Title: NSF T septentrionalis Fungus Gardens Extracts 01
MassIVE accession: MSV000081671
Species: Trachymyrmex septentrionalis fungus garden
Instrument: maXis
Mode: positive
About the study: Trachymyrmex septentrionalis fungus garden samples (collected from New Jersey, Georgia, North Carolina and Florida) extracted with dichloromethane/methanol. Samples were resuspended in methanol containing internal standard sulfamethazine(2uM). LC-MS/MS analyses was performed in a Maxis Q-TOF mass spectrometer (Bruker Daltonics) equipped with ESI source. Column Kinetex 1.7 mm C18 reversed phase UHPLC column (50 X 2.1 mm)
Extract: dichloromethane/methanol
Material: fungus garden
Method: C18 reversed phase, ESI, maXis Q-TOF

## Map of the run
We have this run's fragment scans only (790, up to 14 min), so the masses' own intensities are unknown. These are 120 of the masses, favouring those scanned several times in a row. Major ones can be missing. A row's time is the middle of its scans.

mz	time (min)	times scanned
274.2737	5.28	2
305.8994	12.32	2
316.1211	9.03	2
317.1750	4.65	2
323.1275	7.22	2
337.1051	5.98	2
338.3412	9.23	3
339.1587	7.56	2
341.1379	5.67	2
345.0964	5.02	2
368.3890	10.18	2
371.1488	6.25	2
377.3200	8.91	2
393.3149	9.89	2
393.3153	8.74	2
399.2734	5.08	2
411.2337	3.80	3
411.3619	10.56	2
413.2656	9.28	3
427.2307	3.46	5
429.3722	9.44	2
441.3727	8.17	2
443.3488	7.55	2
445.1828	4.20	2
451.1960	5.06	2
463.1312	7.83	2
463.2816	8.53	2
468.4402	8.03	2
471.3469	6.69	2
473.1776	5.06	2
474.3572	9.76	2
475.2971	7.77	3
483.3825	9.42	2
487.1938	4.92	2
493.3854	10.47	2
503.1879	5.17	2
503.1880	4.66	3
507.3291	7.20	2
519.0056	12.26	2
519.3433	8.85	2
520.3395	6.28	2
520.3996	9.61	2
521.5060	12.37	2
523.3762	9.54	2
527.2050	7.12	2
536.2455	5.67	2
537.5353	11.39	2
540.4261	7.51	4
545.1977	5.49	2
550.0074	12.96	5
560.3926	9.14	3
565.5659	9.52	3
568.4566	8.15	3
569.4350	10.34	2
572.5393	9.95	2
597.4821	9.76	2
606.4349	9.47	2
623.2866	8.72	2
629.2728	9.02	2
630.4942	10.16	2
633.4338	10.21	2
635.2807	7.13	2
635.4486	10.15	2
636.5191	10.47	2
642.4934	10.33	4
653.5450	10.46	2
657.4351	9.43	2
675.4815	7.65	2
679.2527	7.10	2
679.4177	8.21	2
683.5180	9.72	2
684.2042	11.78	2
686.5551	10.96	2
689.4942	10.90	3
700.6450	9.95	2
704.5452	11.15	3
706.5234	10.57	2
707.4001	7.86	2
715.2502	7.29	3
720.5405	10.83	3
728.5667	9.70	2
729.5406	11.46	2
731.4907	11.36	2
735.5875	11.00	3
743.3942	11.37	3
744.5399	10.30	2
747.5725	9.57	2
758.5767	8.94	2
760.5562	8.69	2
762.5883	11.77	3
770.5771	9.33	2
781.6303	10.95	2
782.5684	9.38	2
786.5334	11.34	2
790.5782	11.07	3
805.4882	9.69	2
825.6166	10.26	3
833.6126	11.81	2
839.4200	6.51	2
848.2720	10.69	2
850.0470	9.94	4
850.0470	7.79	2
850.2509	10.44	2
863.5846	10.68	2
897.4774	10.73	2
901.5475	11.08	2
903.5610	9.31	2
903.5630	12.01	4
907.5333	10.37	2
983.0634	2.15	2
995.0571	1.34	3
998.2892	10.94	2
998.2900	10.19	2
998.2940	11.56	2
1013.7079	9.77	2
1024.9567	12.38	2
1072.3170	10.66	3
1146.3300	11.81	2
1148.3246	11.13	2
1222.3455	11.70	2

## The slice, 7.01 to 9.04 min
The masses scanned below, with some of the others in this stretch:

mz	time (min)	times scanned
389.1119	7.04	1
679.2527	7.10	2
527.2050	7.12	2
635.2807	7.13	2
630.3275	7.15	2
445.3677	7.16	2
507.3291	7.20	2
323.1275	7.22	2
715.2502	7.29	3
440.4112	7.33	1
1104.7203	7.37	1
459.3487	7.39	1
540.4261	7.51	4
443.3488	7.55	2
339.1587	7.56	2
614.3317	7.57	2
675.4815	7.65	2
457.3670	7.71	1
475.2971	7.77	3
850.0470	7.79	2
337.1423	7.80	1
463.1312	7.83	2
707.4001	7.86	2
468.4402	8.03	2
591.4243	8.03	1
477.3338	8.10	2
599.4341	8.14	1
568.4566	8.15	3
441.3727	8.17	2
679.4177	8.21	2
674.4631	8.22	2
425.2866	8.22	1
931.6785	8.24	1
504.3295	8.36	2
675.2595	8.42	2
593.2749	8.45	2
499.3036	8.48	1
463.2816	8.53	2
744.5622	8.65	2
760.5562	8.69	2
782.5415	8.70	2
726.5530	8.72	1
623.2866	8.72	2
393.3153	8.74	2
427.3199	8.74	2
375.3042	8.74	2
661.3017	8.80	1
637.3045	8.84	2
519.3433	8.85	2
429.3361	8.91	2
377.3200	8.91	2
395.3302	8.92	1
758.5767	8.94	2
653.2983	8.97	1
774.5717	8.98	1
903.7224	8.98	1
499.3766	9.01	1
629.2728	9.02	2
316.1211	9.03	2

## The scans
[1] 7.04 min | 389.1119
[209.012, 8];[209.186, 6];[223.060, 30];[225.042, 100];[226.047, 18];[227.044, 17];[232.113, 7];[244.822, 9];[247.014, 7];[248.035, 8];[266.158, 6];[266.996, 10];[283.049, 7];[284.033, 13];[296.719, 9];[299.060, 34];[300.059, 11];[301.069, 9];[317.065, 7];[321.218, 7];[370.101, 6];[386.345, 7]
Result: Reads as siloxane background ion. (p = 0.82)

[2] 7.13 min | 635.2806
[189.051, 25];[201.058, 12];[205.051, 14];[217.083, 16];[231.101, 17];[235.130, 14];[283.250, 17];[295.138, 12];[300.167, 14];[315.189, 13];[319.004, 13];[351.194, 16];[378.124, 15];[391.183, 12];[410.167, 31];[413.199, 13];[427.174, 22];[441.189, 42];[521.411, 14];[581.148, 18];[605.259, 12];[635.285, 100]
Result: Composition C34H44NaO10+; not identified further. This scan alone may not settle the call.

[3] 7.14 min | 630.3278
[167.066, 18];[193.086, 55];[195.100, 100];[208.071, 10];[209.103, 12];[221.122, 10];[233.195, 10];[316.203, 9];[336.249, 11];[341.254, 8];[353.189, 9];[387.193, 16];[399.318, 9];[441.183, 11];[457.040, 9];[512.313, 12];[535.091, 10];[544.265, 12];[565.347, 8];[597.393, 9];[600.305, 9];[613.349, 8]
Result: Best ion formula, uncertain: C34H48NO10+. This scan alone may not settle the call.

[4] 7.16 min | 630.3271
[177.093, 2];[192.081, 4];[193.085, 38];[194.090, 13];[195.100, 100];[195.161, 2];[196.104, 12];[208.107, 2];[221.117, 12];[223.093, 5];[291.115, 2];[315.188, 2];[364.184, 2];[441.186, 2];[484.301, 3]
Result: Composition C34H48NO10+; not identified further. This ion alone may not settle the call.

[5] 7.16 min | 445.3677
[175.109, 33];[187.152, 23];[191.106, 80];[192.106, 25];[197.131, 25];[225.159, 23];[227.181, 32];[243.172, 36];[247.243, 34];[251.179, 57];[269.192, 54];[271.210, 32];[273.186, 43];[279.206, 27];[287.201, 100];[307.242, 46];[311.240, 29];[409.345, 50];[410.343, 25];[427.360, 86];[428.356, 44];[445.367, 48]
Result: Composition C29H49O3+; not identified further. This scan alone may not settle the call. Much of the strong signal is not assigned to this ion.

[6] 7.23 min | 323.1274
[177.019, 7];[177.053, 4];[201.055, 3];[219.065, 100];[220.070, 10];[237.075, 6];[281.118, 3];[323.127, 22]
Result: Likely formula C20H18O4 ([M+H]+, ion C20H19O4+). (p = 0.98).
Peak assignments: m/z 323.127 precursor | m/z 219.065 C12H11O4+ | m/z 177.019 C9H5O4+

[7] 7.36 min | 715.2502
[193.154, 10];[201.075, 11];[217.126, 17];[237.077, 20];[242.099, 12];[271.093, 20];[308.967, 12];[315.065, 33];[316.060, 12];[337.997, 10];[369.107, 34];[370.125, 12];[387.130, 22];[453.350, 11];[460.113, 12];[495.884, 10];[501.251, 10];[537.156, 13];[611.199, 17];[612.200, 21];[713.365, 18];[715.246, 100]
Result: No confident match or formula.

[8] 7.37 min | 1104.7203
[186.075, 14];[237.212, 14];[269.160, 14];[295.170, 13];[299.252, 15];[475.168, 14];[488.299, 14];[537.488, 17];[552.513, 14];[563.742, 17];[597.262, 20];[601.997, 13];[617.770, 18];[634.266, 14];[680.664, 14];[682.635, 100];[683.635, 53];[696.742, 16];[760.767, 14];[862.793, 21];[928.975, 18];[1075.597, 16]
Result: Best ion formula, uncertain: C54H107NO19P+. This scan alone may not settle the call.

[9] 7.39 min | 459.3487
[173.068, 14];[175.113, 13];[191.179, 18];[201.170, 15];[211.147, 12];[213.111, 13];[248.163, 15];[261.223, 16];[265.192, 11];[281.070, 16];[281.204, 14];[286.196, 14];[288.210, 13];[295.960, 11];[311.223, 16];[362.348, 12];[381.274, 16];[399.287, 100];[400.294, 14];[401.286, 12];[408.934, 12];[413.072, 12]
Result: Best ion formula, uncertain: C29H47O4+. This scan alone may not settle the call. Much of the strong signal is not assigned to this ion.

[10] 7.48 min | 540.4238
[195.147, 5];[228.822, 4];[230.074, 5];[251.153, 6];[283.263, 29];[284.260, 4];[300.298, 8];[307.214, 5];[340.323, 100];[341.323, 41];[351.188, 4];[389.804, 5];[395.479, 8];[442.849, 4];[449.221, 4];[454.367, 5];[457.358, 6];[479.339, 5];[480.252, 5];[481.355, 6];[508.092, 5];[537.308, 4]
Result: Best ion formula, uncertain: C31H58NO6+. This scan alone may not settle the call.

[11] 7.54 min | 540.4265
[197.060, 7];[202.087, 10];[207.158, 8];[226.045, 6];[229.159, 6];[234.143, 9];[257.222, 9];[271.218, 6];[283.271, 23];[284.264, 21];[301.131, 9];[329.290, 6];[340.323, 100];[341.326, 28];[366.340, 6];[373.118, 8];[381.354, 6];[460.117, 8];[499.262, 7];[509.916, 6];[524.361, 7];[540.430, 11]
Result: Best ion formula, uncertain: C31H58NO6+. This scan alone may not settle the call.

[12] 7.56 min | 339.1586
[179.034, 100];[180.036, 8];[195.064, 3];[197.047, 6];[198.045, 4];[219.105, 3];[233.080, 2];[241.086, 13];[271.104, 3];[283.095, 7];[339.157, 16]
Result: Likely formula C21H22O4 ([M+H]+, ion C21H23O4+). This scan alone may not settle the call. (p = 0.75).
Peak assignments: m/z 339.157 precursor | m/z 241.086 C15H13O3+ | m/z 179.034 C9H7O4+
Structure candidates for C21H22O4 [M+H]+, most likely first: COc1cc(O)c(CC=C(C)C)c2c1C(=O)CC(c1ccccc1)O2, p=0.13 | Tephrinone, COc1cc(O)c2c(c1CC=C(C)C)OC(c1ccccc1)CC2=O, p=0.13 | none of these, p=0.74

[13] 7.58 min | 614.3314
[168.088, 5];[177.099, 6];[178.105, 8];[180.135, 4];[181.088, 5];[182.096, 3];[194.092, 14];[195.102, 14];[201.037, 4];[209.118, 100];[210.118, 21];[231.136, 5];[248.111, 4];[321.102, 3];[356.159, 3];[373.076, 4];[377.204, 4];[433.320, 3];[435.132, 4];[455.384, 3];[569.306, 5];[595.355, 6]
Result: Likely formula C34H44O9 ([M+NH4]+, ion C34H48NO9+). (p = 0.74).
Peak assignments: m/z 209.118 C12H17O3+ | m/z 195.102 C11H15O3+
Structure candidates for C34H44O9 [M+NH4]+, most likely first: CC=Cc1cc(OC)c(OC(C)Cc2cc(OC)c(OC(C)Cc3cc(OC)c(OC)c(OC)c3)c(OC)c2)c(OC)c1, p=0.38 | none of these, p=0.62

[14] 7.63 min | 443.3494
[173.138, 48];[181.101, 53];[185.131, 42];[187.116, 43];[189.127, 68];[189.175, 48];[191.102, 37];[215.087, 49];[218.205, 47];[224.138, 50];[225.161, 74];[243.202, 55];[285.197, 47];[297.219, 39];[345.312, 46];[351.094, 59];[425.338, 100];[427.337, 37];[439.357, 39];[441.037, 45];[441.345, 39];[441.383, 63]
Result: Best ion formula, uncertain: C29H47O3+. This scan alone may not settle the call. Much of the strong signal is not assigned to this ion.

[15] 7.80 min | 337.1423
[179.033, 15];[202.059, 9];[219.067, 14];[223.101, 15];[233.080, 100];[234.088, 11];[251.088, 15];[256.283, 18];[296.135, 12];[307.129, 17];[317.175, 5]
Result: Composition C21H21O4+; not identified further. This scan alone may not settle the call. (p = 0.91).
Peak assignments: m/z 234.088 C13H14O4+• | m/z 233.080 C13H13O4+ | m/z 179.033 C9H7O4+

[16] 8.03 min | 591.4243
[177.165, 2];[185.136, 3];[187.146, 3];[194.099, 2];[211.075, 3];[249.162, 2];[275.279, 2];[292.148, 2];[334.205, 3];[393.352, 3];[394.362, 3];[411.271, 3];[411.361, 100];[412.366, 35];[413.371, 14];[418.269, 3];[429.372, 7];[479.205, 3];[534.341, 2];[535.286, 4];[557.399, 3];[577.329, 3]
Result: Likely formula C35H58O7 ([M+H]+, ion C35H59O7+). (p = 0.90).
Peak assignments: m/z 429.372 C29H49O2+ | m/z 411.361 C29H47O+
Structure candidates for C35H58O7 [M+H]+, most likely first: CCC(CCC(C)C1CCC2C3C(=O)C=C4CC(OC5OC(CO)C(O)C(O)C5O)CCC4(C)C3CCC12C)C(C)C, p=0.47 | none of these, p=0.53

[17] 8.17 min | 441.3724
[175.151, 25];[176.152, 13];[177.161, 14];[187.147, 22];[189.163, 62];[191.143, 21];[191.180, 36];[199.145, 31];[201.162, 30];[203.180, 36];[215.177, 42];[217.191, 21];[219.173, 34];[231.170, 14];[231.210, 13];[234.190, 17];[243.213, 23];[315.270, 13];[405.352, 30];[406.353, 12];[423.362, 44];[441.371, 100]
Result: Composition C30H49O2+; not identified further. This scan alone may not settle the call.

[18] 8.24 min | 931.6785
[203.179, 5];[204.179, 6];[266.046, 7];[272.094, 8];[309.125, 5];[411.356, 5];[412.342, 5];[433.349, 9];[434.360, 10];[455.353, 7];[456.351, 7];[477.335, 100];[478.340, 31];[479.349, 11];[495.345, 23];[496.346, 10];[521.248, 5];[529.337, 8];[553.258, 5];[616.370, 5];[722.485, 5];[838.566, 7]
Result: Composition C60H92NaO6+; not identified further. This ion alone may not settle the call. (p = 0.93).
Peak assignments: m/z 553.258 C33H38NaO6+ | m/z 479.349 C30H48NaO3+ | m/z 455.353 C30H47O3+ | m/z 309.125 C21H18NaO+ | m/z 203.179 C15H23+

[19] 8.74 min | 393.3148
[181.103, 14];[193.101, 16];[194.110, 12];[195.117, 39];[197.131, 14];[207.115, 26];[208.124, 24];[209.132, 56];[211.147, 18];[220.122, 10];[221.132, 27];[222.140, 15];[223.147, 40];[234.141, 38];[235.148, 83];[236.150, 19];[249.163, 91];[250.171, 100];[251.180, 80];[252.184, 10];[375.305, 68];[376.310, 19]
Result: Best ion formula, uncertain: C28H41O+. (p = 0.86).
Peak assignments: m/z 375.305 C28H39+ | m/z 251.180 C19H23+ | m/z 250.171 C19H22+• | m/z 249.163 C19H21+ | m/z 235.148 C18H19+ | m/z 234.141 C18H18+• | m/z 222.140 C17H18+• | m/z 221.132 C17H17+ | m/z 211.147 C16H19+ | m/z 209.132 C16H17+ | m/z 208.124 C16H16+• | m/z 195.117 C15H15+ | m/z 194.110 C15H14+• | m/z 193.101 C15H13+

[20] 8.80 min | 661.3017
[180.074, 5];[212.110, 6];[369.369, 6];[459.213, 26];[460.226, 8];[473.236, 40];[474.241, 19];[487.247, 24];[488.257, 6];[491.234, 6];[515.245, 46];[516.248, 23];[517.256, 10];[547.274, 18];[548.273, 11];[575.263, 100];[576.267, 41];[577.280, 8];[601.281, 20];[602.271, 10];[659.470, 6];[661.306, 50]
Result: Mass differences fit C2H4O2 to 601.281, C6H10O4 to 515.245.

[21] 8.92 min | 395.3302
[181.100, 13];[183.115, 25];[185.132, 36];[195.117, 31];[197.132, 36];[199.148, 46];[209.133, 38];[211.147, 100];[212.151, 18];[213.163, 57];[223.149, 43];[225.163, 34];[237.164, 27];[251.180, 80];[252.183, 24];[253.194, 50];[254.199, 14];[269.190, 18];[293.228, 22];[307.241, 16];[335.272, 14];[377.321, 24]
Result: Composition C28H43O+; not identified further. (p = 1.00).
Peak assignments: m/z 377.321 C28H41+ | m/z 335.272 C25H35+ | m/z 307.241 C23H31+ | m/z 269.190 C19H25O+ | m/z 253.194 C19H25+ | m/z 251.180 C19H23+ | m/z 237.164 C18H21+ | m/z 225.163 C17H21+ | m/z 213.163 C16H21+ | m/z 211.147 C16H19+ | m/z 199.148 C15H19+ | m/z 197.132 C15H17+ | m/z 195.117 C15H15+ | m/z 185.132 C14H17+ | m/z 181.100 C14H13+

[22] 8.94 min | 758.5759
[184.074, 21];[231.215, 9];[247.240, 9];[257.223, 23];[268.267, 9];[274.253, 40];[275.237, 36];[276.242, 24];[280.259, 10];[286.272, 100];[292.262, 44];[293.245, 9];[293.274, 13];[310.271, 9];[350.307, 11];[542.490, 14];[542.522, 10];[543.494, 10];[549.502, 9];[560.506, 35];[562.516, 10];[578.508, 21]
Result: Best ion formula, uncertain: C42H80NO10+. This scan alone may not settle the call. (p = 0.88).
Peak assignments: m/z 578.508 C40H66O2+• | m/z 560.506 C36H66NO3+ | m/z 549.502 C39H65O+ | m/z 292.262 C19H34NO+ | m/z 275.237 C19H31O+ | m/z 274.253 C19H32N+

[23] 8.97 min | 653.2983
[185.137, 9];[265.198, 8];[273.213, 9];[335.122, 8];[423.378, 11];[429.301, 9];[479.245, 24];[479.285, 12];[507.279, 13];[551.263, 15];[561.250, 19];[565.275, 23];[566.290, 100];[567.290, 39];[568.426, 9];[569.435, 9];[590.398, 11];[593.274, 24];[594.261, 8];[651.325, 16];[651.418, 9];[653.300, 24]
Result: Likely formula C37H40N4O7 ([M+H]+, ion C37H41N4O7+). This scan alone may not settle the call. (p = 0.87).
Peak assignments: m/z 653.300 precursor | m/z 594.261 C35H36N3O6+ | m/z 593.274 C35H37N4O5+ | m/z 566.290 C36H40NO5+ | m/z 561.250 C34H33N4O4+ | m/z 335.122 C16H19N2O6+
Structure candidates for C37H40N4O7 [M+H]+, most likely first: C=Cc1c(C)c2cc3nc(c4c5nc(cc6[nH]c(cc1[nH]2)c(C)c6CC)C(C)=C5C(=O)OC4(OC)C(=O)OC)C(CCC(=O)OC)C3C, p=0.12 | C=Cc1c(C)c2cc3nc(c(C(=O)C(=O)OC)c4nc(cc5[nH]c(cc1[nH]2)c(C)c5CC)C(C)=C4C(=O)OC)C(CCC(=O)OC)C3C (in silico), p=0.04 | none of these, p=0.84

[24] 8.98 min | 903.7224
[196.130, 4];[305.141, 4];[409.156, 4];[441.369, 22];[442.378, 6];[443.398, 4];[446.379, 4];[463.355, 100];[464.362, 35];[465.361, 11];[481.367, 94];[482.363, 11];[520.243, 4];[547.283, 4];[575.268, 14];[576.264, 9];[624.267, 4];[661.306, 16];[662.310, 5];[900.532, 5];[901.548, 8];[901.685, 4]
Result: Best ion formula, uncertain: C60H96NaO4+. (p = 0.85).
Peak assignments: m/z 481.367 C32H49O3+ | m/z 464.362 C30H49NaO2+• | m/z 441.369 C28H50NaO2+

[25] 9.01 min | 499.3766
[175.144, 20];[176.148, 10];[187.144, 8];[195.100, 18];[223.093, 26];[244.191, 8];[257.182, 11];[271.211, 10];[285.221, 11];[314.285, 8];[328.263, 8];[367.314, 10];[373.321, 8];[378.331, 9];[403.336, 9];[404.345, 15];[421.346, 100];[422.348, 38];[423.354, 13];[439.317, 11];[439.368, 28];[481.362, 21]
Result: Best ion formula, uncertain: C32H51O4+.

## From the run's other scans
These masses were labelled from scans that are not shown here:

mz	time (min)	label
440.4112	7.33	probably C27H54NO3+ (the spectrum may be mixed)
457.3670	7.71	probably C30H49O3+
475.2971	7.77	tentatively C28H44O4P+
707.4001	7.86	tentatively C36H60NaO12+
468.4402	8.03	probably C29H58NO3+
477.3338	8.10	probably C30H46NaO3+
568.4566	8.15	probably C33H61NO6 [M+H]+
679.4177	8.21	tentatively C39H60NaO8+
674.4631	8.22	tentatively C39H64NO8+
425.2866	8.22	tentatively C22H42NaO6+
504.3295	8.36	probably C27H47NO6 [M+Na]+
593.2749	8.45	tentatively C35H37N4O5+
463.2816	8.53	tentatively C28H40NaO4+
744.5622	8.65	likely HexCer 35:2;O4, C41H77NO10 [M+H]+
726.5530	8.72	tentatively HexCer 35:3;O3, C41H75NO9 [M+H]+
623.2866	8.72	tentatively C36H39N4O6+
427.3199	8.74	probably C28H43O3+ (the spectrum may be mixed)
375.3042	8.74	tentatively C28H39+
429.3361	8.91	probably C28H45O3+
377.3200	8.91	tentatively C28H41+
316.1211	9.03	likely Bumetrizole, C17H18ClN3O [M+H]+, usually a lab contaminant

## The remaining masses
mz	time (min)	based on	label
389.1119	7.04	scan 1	probably a siloxane background ion
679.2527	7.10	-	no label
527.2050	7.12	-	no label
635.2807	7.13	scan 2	probably C34H44NaO10+
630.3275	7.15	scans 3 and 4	tentatively C34H48NO10+
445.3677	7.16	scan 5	probably C29H49O3+ (the spectrum may be mixed)
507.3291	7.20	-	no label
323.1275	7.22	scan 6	probably C20H18O4 [M+H]+
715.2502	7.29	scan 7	no label
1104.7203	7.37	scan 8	tentatively C54H107NO19P+
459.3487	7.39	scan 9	tentatively C29H47O4+ (the spectrum may be mixed)
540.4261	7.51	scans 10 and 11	tentatively C31H58NO6+
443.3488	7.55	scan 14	tentatively C29H47O3+ (the spectrum may be mixed)
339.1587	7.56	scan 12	probably C21H22O4 [M+H]+
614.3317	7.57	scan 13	probably C34H44O9 [M+NH4]+
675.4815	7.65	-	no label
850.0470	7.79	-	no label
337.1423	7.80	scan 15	probably C21H21O4+
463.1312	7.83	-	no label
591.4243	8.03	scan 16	probably C35H58O7 [M+H]+
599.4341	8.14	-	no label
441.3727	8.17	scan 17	probably C30H49O2+
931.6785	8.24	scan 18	probably C60H92NaO6+
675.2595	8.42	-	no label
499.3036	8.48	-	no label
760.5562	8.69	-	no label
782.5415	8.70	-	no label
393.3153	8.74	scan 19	tentatively C28H41O+
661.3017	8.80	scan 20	no label
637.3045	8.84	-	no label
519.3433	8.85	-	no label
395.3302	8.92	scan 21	C28H43O+
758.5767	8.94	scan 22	tentatively C42H80NO10+
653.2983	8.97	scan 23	probably C37H40N4O7 [M+H]+
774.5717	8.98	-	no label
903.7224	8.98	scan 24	tentatively C60H96NaO4+
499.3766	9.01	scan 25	tentatively C32H51O4+
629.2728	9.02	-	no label